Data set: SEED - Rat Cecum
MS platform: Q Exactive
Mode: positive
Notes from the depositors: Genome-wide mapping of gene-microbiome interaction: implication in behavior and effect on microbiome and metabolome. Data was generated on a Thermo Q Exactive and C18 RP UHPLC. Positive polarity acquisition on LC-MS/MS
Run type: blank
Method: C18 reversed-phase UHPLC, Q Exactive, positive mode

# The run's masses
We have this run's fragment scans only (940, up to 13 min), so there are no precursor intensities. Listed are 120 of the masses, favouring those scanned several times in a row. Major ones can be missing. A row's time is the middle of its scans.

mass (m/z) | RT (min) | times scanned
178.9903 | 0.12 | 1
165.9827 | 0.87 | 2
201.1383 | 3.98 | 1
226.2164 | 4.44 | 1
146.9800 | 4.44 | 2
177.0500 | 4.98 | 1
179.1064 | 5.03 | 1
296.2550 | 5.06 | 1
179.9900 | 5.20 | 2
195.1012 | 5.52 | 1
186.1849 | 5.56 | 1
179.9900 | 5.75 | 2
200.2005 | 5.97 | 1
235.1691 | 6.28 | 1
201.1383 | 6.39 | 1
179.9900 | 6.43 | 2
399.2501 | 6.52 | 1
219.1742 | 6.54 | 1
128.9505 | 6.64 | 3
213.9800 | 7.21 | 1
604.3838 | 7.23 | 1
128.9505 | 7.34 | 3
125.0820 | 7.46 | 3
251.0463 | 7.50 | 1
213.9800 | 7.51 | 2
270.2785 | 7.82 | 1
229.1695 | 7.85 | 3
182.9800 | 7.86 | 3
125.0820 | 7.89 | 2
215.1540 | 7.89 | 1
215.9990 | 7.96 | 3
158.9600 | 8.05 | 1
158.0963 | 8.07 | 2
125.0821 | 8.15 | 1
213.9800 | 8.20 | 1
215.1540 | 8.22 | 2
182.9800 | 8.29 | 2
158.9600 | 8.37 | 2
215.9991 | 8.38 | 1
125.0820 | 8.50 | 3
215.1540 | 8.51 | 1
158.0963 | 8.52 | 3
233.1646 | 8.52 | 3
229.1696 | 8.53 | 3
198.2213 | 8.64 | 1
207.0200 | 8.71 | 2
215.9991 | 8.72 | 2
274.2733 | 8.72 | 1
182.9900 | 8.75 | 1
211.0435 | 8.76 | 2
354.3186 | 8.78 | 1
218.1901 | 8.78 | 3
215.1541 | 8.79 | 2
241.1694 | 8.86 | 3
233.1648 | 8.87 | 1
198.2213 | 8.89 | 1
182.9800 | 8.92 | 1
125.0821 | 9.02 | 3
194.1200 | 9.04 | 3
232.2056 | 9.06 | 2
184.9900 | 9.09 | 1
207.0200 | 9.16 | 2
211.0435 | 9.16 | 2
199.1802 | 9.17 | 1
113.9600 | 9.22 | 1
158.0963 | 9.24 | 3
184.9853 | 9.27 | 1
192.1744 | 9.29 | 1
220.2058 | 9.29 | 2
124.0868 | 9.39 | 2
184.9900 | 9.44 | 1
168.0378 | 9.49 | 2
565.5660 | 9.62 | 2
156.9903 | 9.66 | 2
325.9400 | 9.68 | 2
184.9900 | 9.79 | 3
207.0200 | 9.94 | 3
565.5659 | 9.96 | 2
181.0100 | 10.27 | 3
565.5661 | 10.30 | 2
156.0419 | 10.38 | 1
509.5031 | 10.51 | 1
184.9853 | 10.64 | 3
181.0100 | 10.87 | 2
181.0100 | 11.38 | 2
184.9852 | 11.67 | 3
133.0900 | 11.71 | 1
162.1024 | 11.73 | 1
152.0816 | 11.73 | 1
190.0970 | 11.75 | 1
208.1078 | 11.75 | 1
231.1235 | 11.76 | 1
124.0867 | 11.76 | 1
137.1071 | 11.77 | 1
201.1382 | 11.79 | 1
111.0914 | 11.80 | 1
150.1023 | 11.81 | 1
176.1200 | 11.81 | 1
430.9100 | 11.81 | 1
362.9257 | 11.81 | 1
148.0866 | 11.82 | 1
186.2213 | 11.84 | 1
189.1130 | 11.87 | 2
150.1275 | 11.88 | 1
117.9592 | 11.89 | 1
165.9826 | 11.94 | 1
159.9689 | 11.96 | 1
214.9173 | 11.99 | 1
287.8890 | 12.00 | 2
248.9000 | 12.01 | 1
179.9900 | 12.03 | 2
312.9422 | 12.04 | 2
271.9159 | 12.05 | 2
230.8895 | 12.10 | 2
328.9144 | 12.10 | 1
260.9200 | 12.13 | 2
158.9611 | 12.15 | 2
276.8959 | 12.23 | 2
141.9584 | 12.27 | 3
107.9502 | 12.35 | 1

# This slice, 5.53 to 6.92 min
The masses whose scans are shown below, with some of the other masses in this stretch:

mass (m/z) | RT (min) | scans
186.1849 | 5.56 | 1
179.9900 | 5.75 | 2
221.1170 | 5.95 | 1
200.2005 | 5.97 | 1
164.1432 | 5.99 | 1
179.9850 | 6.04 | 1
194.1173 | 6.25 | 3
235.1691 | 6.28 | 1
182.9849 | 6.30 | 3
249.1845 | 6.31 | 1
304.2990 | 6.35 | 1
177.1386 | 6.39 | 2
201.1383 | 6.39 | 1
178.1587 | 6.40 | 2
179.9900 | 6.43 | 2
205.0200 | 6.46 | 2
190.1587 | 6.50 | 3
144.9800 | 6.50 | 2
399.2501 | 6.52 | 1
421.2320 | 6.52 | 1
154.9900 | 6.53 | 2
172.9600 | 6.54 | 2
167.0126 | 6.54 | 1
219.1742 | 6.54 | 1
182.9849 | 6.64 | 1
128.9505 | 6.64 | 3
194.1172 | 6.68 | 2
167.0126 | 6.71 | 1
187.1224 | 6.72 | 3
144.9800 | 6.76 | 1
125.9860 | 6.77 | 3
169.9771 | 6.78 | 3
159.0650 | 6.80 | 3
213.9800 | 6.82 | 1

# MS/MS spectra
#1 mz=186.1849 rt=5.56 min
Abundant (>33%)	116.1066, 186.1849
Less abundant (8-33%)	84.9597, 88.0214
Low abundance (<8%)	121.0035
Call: C11H24NO+; most likely C11H23NO as [M+H]+. No structure assigned.
Peak assignments: 186.1849 precursor | 116.1066 C6H14NO+ (C5H10 lost)
Structure candidates for C11H23NO [M+H]+, most likely first: 0.12 3-methyl-N-(2-methylbutyl)pentanamide, CCC(C)CNC(=O)CC(C)CC | 0.11 CCC(C)CNC(=O)C(C)C(C)C (in silico) | 0.05 4-methyl-N-(2-methylbutyl)pentanamide, CCC(C)CNC(=O)CCC(C)C | 0.05 N-pentylhexanamide, CCCCCNC(=O)CCCCC | 0.05 N-[(2S)-2-methylbutyl]hexanamide, CCCCCC(=O)NCC(C)CC | 0.62 something else

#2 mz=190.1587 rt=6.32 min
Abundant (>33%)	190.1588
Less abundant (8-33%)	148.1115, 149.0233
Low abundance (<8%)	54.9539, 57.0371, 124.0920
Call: C13H20N+; most likely C13H19N as [M+H]+. No structure assigned.

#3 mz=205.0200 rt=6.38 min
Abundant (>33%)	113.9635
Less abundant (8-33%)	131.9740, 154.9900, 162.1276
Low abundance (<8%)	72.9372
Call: Reads as inorganic or metal-containing ion.

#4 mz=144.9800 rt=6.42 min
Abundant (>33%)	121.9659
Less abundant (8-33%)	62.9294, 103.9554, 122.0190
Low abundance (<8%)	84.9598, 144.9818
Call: Reads as inorganic or metal-containing ion.

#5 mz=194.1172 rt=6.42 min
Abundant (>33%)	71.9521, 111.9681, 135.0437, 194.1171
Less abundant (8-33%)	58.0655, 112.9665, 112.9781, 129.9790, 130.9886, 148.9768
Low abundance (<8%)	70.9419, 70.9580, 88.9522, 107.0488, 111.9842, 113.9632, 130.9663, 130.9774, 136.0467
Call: C11H16NO2+; most likely C11H16NO2 as [M]+. No structure assigned.

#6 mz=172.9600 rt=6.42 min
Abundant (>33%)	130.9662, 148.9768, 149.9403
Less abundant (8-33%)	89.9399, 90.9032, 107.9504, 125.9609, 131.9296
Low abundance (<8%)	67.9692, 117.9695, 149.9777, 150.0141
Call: Reads as inorganic or metal-containing ion.

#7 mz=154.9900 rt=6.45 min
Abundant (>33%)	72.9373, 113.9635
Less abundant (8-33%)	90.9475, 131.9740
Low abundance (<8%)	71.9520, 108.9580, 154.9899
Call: Reads as inorganic or metal-containing ion.

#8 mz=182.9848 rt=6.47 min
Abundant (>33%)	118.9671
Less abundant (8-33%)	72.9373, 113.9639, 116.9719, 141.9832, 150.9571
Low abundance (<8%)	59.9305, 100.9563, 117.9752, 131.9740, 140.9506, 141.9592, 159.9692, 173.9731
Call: Reads as inorganic or metal-containing ion.

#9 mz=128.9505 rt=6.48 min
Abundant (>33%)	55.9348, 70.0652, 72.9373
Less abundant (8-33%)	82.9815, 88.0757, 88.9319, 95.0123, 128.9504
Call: Likely iron adduct ion: FeC2H3NO2+. A better scan would help confirm this.

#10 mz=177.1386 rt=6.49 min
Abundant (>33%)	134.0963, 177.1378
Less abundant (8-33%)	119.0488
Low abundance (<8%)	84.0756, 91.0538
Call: C11H17N2+; most likely C11H16N2 as [M+H]+. No structure assigned.
Peak assignments: 177.1378 precursor | 134.0963 C9H12N+ (C2H5N lost) | 91.0538 C7H7+ (C4H10N2 lost)
Structure candidates for C11H16N2 [M+H]+, most likely first: 0.15 1-methyl-3-phenylpiperazine, CN1CCNC(c2ccccc2)C1 | 0.10 1-(3-Methylphenyl)piperazine, Cc1cccc(N2CCNCC2)c1 | 0.03 1-(4-methylphenyl)piperazine, Cc1ccc(N2CCNCC2)cc1 | 0.72 something else

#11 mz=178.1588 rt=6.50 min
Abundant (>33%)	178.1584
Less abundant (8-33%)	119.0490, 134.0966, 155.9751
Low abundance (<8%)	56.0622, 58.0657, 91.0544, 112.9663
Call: Ion formula probably C12H20N+.

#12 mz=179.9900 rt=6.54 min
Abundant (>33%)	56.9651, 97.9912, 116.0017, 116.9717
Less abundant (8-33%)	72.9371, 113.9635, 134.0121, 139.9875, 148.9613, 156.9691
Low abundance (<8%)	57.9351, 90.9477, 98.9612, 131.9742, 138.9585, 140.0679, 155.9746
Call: Reads as inorganic or metal-containing ion.

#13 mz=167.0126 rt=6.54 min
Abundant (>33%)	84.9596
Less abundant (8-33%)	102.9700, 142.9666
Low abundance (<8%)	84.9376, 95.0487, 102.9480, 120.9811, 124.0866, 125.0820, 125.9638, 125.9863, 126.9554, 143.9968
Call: Reads as inorganic or metal-containing ion.

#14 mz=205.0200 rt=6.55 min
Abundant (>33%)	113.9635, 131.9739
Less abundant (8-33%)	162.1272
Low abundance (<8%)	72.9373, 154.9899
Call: Reads as inorganic or metal-containing ion.

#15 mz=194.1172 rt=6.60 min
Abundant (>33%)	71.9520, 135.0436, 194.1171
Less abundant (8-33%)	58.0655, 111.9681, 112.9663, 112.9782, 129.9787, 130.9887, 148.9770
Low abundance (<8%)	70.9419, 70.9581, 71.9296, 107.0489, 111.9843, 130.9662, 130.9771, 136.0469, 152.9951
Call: C11H16NO2+; most likely C11H16NO2 as [M]+. No structure assigned.

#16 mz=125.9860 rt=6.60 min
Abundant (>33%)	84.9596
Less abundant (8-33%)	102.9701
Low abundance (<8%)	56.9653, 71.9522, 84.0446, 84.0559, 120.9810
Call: Likely calcium adduct ion: CaC3H4NO2+.

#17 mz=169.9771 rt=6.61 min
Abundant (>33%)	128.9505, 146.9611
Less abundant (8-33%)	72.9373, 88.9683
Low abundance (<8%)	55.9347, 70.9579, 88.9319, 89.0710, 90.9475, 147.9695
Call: Reads as inorganic or metal-containing ion.

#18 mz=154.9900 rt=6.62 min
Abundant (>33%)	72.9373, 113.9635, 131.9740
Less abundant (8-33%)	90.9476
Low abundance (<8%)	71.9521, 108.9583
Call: Reads as inorganic or metal-containing ion.

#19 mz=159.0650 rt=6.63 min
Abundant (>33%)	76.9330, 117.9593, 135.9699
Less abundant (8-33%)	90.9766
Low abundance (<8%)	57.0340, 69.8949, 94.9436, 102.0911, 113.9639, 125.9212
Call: Reads as inorganic or metal-containing ion.

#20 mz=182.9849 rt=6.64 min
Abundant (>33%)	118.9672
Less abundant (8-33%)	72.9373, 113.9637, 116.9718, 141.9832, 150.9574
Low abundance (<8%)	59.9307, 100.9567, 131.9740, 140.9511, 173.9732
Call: Reads as inorganic or metal-containing ion.

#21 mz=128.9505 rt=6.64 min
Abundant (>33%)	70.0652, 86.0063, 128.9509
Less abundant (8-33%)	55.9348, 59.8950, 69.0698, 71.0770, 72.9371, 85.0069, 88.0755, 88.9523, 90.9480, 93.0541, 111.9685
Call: Likely iron adduct ion: FeC2H3NO2+. A better scan would help confirm this.

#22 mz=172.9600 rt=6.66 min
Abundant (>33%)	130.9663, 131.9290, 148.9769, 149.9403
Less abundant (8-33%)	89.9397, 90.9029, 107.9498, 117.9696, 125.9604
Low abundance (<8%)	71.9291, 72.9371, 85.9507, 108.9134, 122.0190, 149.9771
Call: Reads as inorganic or metal-containing ion.

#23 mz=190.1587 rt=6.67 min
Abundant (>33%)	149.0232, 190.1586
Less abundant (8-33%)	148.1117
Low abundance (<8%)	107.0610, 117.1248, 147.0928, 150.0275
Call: Ion formula C13H20N+; adduct and structure open. A better scan would help confirm this.

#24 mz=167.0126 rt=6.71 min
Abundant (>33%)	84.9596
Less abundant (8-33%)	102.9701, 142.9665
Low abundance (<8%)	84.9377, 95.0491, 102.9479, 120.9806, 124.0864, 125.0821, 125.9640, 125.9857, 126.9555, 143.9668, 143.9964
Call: Reads as inorganic or metal-containing ion.

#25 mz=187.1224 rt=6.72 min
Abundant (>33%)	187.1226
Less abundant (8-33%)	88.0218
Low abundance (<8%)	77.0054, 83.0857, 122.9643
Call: Ion formula probably C12H15N2+. A better scan would help confirm this.

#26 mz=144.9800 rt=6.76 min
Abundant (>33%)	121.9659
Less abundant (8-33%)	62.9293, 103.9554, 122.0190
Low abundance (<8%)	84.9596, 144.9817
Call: Reads as inorganic or metal-containing ion.

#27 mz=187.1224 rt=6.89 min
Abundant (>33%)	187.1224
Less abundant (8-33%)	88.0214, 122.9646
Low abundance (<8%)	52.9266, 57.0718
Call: Ion formula probably C12H15N2+. A better scan would help confirm this.

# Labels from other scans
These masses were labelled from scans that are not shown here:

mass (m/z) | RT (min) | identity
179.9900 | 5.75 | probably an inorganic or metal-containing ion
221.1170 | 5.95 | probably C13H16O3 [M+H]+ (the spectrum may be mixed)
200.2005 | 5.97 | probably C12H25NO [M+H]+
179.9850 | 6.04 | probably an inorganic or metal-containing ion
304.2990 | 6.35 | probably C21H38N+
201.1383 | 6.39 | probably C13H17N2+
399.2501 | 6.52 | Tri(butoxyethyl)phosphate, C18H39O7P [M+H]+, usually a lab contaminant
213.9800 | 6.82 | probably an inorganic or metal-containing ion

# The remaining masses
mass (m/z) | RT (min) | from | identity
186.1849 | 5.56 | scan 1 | probably C11H23NO [M+H]+
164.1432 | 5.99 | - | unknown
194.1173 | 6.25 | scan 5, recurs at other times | probably C11H16NO2 [M]+ (perhaps background, or a peak's tail)
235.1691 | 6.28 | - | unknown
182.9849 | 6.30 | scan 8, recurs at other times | probably an inorganic or metal-containing ion (perhaps background, or a peak's tail)
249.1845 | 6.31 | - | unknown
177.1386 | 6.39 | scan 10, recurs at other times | probably C11H16N2 [M+H]+ (perhaps background, or a peak's tail)
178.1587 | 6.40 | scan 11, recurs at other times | tentatively C12H20N+ (perhaps background, or a peak's tail)
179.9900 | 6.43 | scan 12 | probably an inorganic or metal-containing ion
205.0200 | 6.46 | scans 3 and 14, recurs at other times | probably an inorganic or metal-containing ion (perhaps background, or a peak's tail)
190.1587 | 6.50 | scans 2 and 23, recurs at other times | probably C13H19N [M+H]+ (perhaps background, or a peak's tail)
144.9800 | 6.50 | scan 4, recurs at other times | probably an inorganic or metal-containing ion (perhaps background, or a peak's tail)
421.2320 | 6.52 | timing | probably [M+Na]+ of the molecule that gives 399.2501 (Tri(butoxyethyl)phosphate), usually a lab contaminant
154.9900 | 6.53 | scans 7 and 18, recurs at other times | probably an inorganic or metal-containing ion (perhaps background, or a peak's tail)
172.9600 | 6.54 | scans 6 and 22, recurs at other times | probably an inorganic or metal-containing ion (perhaps background, or a peak's tail)
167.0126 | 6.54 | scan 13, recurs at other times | probably an inorganic or metal-containing ion (perhaps background, or a peak's tail)
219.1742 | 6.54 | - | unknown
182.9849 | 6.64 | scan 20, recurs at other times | probably an inorganic or metal-containing ion (perhaps background, or a peak's tail)
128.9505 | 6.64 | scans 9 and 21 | probably an iron adduct ion
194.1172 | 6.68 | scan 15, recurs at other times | probably C11H16NO2 [M]+ (perhaps background, or a peak's tail)
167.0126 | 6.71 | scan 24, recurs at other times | probably an inorganic or metal-containing ion (perhaps background, or a peak's tail)
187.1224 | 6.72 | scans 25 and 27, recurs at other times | tentatively C12H15N2+ (perhaps background, or a peak's tail)
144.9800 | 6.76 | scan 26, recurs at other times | probably an inorganic or metal-containing ion (perhaps background, or a peak's tail)
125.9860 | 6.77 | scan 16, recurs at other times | probably a calcium adduct ion (perhaps background, or a peak's tail)
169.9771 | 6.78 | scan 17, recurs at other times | probably an inorganic or metal-containing ion (perhaps background, or a peak's tail)
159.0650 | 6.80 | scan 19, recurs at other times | probably an inorganic or metal-containing ion (perhaps background, or a peak's tail)

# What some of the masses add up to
- At 6.52 min, 2 masses probably come from one molecule, Tri(butoxyethyl)phosphate (C18H39O7P), usually a lab contaminant: 399.2501 [M+H]+ and 421.2320 [M+Na]+.